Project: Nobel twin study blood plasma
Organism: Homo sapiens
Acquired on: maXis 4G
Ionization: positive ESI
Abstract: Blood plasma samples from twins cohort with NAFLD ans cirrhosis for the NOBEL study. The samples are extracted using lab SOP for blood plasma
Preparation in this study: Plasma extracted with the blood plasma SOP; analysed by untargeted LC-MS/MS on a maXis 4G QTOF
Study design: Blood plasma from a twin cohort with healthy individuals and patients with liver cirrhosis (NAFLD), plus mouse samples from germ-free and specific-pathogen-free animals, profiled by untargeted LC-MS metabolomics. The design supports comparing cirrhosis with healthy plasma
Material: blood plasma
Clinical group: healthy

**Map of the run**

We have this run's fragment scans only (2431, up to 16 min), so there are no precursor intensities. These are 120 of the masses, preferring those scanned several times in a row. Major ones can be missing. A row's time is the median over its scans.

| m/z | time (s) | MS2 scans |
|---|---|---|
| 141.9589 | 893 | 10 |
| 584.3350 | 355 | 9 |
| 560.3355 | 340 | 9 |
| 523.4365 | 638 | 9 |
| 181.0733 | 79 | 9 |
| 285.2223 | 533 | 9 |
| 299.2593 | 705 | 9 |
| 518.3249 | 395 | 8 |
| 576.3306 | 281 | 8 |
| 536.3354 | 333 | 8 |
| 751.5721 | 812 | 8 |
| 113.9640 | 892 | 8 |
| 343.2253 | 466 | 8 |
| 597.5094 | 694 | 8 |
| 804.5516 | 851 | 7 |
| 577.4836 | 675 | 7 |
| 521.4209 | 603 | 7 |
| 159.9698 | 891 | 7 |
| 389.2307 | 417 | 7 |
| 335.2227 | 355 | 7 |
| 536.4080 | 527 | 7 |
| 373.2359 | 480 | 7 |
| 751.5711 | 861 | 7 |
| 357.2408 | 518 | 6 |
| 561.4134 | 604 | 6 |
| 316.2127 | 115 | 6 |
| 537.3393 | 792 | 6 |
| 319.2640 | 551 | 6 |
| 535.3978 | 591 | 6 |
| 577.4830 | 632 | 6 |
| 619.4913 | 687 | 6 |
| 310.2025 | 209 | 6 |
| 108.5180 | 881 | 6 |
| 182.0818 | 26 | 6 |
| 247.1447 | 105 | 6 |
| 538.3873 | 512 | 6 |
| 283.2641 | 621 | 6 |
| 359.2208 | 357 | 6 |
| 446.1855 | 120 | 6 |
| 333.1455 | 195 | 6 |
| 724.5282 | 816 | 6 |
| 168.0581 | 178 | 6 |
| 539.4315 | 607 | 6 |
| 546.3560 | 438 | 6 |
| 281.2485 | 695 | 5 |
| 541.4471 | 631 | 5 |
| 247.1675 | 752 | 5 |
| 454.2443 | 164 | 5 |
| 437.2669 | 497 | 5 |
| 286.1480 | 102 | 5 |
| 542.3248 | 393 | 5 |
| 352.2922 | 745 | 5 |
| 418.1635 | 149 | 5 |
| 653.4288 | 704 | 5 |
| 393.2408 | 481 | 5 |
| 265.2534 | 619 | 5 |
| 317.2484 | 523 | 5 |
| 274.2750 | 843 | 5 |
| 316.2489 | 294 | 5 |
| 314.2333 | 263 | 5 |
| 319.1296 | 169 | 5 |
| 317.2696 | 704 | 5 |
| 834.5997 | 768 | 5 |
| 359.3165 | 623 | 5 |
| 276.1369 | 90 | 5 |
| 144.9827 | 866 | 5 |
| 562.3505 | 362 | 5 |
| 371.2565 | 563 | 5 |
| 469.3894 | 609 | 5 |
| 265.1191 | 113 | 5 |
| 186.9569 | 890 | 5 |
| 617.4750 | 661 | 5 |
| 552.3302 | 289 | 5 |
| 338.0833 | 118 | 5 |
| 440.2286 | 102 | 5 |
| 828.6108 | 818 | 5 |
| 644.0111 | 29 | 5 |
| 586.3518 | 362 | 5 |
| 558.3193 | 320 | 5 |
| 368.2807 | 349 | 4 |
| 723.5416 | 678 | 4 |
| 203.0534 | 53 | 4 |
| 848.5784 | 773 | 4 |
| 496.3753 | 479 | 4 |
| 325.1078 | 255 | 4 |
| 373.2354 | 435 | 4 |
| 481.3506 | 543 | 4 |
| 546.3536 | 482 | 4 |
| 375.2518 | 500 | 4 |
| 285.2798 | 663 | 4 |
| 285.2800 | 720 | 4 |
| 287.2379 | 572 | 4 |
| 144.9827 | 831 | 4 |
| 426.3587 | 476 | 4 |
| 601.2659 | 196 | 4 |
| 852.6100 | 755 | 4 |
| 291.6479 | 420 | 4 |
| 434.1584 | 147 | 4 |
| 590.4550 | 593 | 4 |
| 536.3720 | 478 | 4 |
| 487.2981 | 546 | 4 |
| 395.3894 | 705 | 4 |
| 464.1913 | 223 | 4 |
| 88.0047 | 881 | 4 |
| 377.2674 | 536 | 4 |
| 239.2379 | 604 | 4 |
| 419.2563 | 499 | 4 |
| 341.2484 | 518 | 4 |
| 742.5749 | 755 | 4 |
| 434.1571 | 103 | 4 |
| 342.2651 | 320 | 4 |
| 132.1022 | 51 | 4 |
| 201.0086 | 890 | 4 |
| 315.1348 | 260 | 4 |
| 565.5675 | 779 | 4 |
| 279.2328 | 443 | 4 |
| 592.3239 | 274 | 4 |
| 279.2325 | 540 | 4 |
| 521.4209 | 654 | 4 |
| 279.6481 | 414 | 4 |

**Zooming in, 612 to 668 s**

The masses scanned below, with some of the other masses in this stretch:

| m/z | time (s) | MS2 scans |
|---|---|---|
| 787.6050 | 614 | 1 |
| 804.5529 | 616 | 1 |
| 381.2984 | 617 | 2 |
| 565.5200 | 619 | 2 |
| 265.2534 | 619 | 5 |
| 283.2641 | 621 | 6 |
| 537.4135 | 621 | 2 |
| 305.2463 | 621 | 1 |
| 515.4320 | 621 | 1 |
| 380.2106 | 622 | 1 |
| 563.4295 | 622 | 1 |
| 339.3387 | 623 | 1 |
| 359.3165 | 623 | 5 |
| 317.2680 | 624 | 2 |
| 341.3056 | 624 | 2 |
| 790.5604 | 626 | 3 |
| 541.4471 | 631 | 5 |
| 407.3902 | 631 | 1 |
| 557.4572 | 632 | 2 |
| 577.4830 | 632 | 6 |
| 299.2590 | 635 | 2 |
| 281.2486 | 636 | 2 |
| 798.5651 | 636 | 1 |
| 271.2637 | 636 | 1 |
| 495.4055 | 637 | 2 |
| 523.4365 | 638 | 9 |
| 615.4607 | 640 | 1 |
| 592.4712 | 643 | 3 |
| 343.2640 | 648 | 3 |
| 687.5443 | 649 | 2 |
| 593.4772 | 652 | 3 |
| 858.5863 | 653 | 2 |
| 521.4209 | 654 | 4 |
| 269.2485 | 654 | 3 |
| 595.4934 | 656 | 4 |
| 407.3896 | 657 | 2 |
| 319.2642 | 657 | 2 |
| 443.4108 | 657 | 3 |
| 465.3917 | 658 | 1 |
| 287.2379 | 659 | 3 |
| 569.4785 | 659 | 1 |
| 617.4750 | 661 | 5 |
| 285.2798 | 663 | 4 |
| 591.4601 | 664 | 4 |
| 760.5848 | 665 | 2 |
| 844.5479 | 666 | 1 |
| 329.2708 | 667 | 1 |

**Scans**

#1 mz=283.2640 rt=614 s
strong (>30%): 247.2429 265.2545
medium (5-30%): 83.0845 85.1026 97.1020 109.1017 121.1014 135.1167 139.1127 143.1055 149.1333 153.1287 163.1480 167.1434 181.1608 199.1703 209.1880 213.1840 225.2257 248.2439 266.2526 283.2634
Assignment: The ion is C18H35O2+.
Peak formulas, by exact mass:
  m/z 97.1020 C7H13+
  m/z 109.1017 C8H13+
  m/z 121.1014 C9H13+
  m/z 135.1167 C10H15+
  m/z 139.1127 C9H15O+
  m/z 149.1333 C11H17+
  m/z 153.1287 C10H17O+
  m/z 167.1434 C11H19O+
  m/z 199.1703 C12H23O2+ (loss of C6H12)
  m/z 247.2429 C18H31+ (loss of 2 H2O)
  m/z 265.2545 C18H33O+ (loss of H2O)
  m/z 283.2634 C18H35O2+ (precursor)

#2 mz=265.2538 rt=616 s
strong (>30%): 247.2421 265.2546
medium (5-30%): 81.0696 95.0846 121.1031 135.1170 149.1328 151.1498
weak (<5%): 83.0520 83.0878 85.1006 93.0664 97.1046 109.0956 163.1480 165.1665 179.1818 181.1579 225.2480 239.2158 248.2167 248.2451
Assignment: The ion is C18H33O+.
Peak formulas, by exact mass:
  m/z 81.0696 C6H9+
  m/z 85.1006 C6H13+
  m/z 135.1170 C10H15+
  m/z 149.1328 C11H17+
  m/z 163.1480 C12H19+
  m/z 247.2421 C18H31+ (loss of H2O)
  m/z 265.2546 C18H33O+ (precursor)

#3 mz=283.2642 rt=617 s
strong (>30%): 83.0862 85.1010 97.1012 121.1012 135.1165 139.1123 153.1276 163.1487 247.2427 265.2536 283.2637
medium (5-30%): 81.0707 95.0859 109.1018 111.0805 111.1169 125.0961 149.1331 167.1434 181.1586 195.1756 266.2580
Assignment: The ion is C18H35O2+.
Peak formulas, by exact mass:
  m/z 81.0707 C6H9+
  m/z 83.0862 C6H11+
  m/z 85.1010 C6H13+
  m/z 95.0859 C7H11+
  m/z 97.1012 C7H13+
  m/z 109.1018 C8H13+
  m/z 111.0805 C7H11O+
  m/z 111.1169 C8H15+
  m/z 121.1012 C9H13+
  m/z 125.0961 C8H13O+
  m/z 135.1165 C10H15+
  m/z 139.1123 C9H15O+
  m/z 149.1331 C11H17+
  m/z 153.1276 C10H17O+
  m/z 167.1434 C11H19O+
  m/z 181.1586 C12H21O+
  m/z 195.1756 C13H23O+ (loss of C5H12O)
  m/z 247.2427 C18H31+ (loss of 2 H2O)
  m/z 265.2536 C18H33O+ (loss of H2O)
  m/z 283.2637 C18H35O2+ (precursor)

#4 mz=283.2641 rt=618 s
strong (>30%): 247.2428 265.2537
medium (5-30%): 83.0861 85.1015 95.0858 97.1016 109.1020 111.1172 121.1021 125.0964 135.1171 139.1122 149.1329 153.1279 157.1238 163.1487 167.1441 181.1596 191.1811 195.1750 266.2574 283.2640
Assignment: The ion is C18H35O2+.
Peak formulas, by exact mass:
  m/z 83.0861 C6H11+
  m/z 85.1015 C6H13+
  m/z 95.0858 C7H11+
  m/z 97.1016 C7H13+
  m/z 109.1020 C8H13+
  m/z 111.1172 C8H15+
  m/z 121.1021 C9H13+
  m/z 125.0964 C8H13O+
  m/z 135.1171 C10H15+
  m/z 139.1122 C9H15O+
  m/z 149.1329 C11H17+
  m/z 153.1279 C10H17O+
  m/z 167.1441 C11H19O+
  m/z 181.1596 C12H21O+
  m/z 195.1750 C13H23O+ (loss of C5H12O)
  m/z 247.2428 C18H31+ (loss of 2 H2O)
  m/z 265.2537 C18H33O+ (loss of H2O)
  m/z 283.2640 C18H35O2+ (precursor)

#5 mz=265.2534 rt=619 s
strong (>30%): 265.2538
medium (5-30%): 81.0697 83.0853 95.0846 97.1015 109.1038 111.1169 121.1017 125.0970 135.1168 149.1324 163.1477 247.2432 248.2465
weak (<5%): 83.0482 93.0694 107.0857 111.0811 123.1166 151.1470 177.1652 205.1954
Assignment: The ion is C18H33O+. Likely class: Fatty Acyls.
Peak formulas, by exact mass:
  m/z 81.0697 C6H9+
  m/z 83.0853 C6H11+
  m/z 93.0694 C7H9+
  m/z 97.1015 C7H13+
  m/z 107.0857 C8H11+
  m/z 111.0811 C7H11O+
  m/z 111.1169 C8H15+
  m/z 121.1017 C9H13+
  m/z 123.1166 C9H15+
  m/z 125.0970 C8H13O+
  m/z 135.1168 C10H15+
  m/z 149.1324 C11H17+
  m/z 163.1477 C12H19+
  m/z 177.1652 C13H21+ (loss of C5H12O)
  m/z 205.1954 C15H25+ (loss of C3H8O)
  m/z 247.2432 C18H31+ (loss of H2O)
  m/z 265.2538 C18H33O+ (precursor)

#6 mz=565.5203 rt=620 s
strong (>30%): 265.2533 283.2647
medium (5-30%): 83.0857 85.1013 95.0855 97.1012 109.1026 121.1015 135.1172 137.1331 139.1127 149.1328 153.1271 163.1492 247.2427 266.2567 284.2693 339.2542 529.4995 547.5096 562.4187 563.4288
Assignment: The ion is C36H69O4+.
Peak formulas, by exact mass:
  m/z 83.0857 C6H11+
  m/z 85.1013 C6H13+
  m/z 95.0855 C7H11+
  m/z 97.1012 C7H13+
  m/z 121.1015 C9H13+
  m/z 135.1172 C10H15+
  m/z 137.1331 C10H17+
  m/z 139.1127 C9H15O+
  m/z 149.1328 C11H17+
  m/z 153.1271 C10H17O+
  m/z 163.1492 C12H19+
  m/z 247.2427 C18H31+
  m/z 265.2533 C18H33O+
  m/z 283.2647 C18H35O2+
  m/z 339.2542 C20H35O4+
  m/z 529.4995 C36H65O2+ (loss of 2 H2O)
  m/z 547.5096 C36H67O3+ (loss of H2O)

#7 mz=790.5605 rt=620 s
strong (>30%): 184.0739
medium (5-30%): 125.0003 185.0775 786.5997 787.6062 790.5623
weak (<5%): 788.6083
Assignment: C42H81NO10P+; most likely C42H80NO10P as [M+H]+. No structure assigned.
Peak formulas, by exact mass:
  m/z 125.0003 C2H6O4P+
  m/z 184.0739 C5H15NO4P+
  m/z 790.5623 C42H81NO10P+ (precursor)

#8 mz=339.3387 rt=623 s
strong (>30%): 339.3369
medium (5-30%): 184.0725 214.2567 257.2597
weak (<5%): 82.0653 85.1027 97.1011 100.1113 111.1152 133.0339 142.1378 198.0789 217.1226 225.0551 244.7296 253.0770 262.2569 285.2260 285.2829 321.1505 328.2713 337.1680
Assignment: Small ions: 97.1011 C7H13+, 82.0653 C5H8N+.

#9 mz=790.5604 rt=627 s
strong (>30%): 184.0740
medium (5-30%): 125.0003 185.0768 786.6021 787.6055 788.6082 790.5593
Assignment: C42H81NO10P+; most likely C42H80NO10P as [M+H]+. No structure assigned. Likely class: Glycerophospholipids.
Peak formulas, by exact mass:
  m/z 125.0003 C2H6O4P+
  m/z 184.0740 C5H15NO4P+
  m/z 790.5593 C42H81NO10P+ (precursor)

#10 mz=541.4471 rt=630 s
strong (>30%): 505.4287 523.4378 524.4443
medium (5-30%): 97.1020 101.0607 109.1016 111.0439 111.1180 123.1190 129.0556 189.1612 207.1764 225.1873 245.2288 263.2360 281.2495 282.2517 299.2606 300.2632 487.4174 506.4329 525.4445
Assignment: C32H61O6+; most likely C32H60O6 as [M+H]+. No structure assigned.
Peak formulas, by exact mass:
  m/z 97.1020 C7H13+
  m/z 101.0607 C5H9O2+
  m/z 109.1016 C8H13+
  m/z 111.0439 C6H7O2+
  m/z 111.1180 C8H15+
  m/z 129.0556 C6H9O3+
  m/z 281.2495 C18H33O2+
  m/z 299.2606 C18H35O3+
  m/z 487.4174 C32H55O3+ (loss of 3 H2O)
  m/z 505.4287 C32H57O4+ (loss of 2 H2O)
  m/z 523.4378 C32H59O5+ (loss of H2O)

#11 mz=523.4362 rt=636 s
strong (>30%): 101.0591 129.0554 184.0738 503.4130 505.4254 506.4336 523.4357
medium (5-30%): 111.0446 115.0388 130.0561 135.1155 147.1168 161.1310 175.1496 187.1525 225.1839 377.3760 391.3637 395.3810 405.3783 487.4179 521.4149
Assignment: Formula only (level 4): C32H58O5, [M+H]+.
Peak formulas, by exact mass:
  m/z 101.0591 C5H9O2+
  m/z 111.0446 C6H7O2+
  m/z 115.0388 C5H7O3+
  m/z 129.0554 C6H9O3+
  m/z 147.1168 C11H15+
  m/z 175.1496 C13H19+
  m/z 487.4179 C32H55O3+ (loss of 2 H2O)
  m/z 505.4254 C32H57O4+ (loss of H2O)
  m/z 506.4336 C32H58O4+•
  m/z 523.4357 C32H59O5+ (precursor)

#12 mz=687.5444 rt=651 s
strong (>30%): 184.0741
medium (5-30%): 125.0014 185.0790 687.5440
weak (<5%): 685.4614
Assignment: Fragments are those of a sphingomyelin. Mass fits SM 33:2;O2, C38H75N2O6P, as [M+H]+.
Peak formulas, by exact mass:
  m/z 184.0741 C5H15NO4P+
  m/z 687.5440 C38H76N2O6P+ (precursor)

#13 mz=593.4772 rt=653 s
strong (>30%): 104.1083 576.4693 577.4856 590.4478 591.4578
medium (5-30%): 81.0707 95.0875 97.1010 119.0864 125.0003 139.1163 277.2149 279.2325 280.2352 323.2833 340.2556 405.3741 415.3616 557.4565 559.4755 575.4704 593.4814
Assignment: Best ion formula, uncertain: C36H65O6+.

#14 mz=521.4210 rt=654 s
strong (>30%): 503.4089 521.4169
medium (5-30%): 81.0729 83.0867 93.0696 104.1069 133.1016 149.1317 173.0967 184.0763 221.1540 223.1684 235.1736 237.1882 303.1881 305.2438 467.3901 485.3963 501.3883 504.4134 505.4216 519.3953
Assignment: Best ion formula, uncertain: C32H57O5+.

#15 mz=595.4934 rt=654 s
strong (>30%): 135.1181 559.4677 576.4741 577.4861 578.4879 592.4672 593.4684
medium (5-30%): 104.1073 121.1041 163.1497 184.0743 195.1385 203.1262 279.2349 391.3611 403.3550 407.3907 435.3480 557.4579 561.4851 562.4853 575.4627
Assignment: The ion is C36H67O6+. A better scan would help confirm this.

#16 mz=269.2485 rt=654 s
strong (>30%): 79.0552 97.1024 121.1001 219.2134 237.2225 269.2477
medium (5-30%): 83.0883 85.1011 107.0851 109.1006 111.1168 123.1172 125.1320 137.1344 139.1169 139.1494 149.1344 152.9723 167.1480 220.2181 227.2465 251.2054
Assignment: The ion is C17H33O2+.

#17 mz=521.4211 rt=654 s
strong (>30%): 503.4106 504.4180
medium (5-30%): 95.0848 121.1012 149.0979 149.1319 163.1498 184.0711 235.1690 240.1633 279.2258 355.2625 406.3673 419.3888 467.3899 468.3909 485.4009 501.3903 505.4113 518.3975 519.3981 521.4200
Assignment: Best ion formula, uncertain: C32H57O5+.
Peak formulas, by exact mass:
  m/z 121.1012 C9H13+
  m/z 235.1690 C15H23O2+
  m/z 419.3888 C28H51O2+
  m/z 467.3899 C32H51O2+ (loss of 3 H2O)
  m/z 485.4009 C32H53O3+ (loss of 2 H2O)
  m/z 503.4106 C32H55O4+ (loss of H2O)
  m/z 504.4180 C32H56O4+•
  m/z 521.4200 C32H57O5+ (precursor)

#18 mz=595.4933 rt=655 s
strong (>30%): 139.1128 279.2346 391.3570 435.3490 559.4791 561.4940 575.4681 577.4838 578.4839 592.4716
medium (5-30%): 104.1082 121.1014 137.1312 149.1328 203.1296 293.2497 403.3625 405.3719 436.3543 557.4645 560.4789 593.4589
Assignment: Best ion formula, uncertain: C36H67O6+.

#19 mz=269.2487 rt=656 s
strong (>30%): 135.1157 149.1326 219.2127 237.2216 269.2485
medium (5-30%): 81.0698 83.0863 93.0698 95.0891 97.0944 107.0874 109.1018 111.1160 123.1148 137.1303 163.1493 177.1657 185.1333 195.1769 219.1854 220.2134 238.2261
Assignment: The ion is C17H33O2+. A better scan would help confirm this.

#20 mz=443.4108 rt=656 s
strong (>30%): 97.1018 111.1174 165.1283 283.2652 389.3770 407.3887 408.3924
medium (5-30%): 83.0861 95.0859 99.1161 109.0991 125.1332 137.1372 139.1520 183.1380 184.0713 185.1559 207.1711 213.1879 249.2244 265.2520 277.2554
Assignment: Best ion formula, uncertain: C27H55O4+. Likely class: Fatty Acyls.
Peak formulas, by exact mass:
  m/z 83.0861 C6H11+
  m/z 95.0859 C7H11+
  m/z 97.1018 C7H13+
  m/z 99.1161 C7H15+
  m/z 111.1174 C8H15+
  m/z 125.1332 C9H17+
  m/z 165.1283 C11H17O+
  m/z 183.1380 C11H19O2+
  m/z 283.2652 C18H35O2+
  m/z 389.3770 C27H49O+ (loss of 3 H2O)
  m/z 407.3887 C27H51O2+ (loss of 2 H2O)

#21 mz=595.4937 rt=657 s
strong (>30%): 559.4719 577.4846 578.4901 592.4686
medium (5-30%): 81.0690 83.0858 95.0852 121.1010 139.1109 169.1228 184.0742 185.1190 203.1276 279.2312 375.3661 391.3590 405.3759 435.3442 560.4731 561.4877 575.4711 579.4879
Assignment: Best ion formula, uncertain: C36H67O6+.
Peak formulas, by exact mass:
  m/z 83.0858 C6H11+
  m/z 95.0852 C7H11+
  m/z 121.1010 C9H13+
  m/z 169.1228 C10H17O2+
  m/z 203.1276 C10H19O4+
  m/z 279.2312 C18H31O2+
  m/z 391.3590 C26H47O2+
  m/z 405.3759 C27H49O2+
  m/z 559.4719 C36H63O4+ (loss of 2 H2O)
  m/z 577.4846 C36H65O5+ (loss of H2O)

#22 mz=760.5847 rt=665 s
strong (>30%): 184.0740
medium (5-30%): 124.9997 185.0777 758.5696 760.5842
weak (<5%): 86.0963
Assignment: Fragments are those of a phosphatidylcholine. Mass fits PC 34:1, C42H82NO8P, as [M+H]+.
Peak formulas, by exact mass:
  m/z 124.9997 C2H6O4P+
  m/z 184.0740 C5H15NO4P+
  m/z 760.5842 C42H83NO8P+ (precursor)

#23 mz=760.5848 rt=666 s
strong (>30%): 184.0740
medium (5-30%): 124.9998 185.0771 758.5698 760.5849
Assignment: PC 34:1, C42H82NO8P, [M+H]+; phosphatidylcholine by its class-specific fragments.
Peak formulas, by exact mass:
  m/z 124.9998 C2H6O4P+
  m/z 184.0740 C5H15NO4P+
  m/z 760.5849 C42H83NO8P+ (precursor)

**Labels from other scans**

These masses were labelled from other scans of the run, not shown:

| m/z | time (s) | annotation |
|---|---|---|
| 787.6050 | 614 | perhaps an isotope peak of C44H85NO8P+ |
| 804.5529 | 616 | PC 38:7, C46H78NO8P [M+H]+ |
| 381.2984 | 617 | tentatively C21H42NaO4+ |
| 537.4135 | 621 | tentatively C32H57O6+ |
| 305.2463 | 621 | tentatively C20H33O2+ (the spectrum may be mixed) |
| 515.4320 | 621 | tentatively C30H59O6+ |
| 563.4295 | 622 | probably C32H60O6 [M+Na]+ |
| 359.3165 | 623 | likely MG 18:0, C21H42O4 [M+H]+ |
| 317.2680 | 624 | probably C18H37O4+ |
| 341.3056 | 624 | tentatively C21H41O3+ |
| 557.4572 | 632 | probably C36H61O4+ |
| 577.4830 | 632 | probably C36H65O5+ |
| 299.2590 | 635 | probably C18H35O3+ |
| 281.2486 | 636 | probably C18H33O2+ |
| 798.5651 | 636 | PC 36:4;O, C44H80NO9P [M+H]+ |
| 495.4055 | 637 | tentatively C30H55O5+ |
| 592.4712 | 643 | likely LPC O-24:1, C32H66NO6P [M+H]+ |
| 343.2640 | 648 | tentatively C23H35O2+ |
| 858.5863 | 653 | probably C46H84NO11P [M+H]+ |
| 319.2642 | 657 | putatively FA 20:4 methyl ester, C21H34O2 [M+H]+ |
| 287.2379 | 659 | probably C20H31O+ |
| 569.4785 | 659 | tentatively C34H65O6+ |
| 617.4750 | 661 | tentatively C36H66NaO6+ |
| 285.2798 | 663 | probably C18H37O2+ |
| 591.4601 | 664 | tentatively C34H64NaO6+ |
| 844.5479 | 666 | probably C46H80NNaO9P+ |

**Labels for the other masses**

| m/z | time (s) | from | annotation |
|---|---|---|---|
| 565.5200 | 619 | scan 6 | C36H69O4+ |
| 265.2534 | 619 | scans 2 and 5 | C18H33O+ |
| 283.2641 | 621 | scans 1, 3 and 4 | C18H35O2+ |
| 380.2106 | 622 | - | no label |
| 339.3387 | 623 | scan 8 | no label |
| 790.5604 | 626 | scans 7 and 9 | probably C42H80NO10P [M+H]+ |
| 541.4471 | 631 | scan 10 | probably C32H60O6 [M+H]+ |
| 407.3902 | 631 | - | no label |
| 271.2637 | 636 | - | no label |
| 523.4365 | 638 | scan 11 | probably C32H58O5 [M+H]+ |
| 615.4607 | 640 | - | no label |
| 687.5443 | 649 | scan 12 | SM 33:2;O2, C38H75N2O6P [M+H]+ |
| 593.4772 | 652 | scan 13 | tentatively C36H65O6+ |
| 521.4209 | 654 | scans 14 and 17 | tentatively C32H57O5+ |
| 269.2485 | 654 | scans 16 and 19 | probably C17H33O2+ |
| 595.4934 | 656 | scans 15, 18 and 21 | probably C36H67O6+ |
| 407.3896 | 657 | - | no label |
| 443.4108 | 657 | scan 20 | tentatively C27H55O4+ |
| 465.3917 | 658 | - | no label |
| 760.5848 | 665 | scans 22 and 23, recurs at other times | PC 34:1, C42H82NO8P [M+H]+ (perhaps background, or a peak's tail) |
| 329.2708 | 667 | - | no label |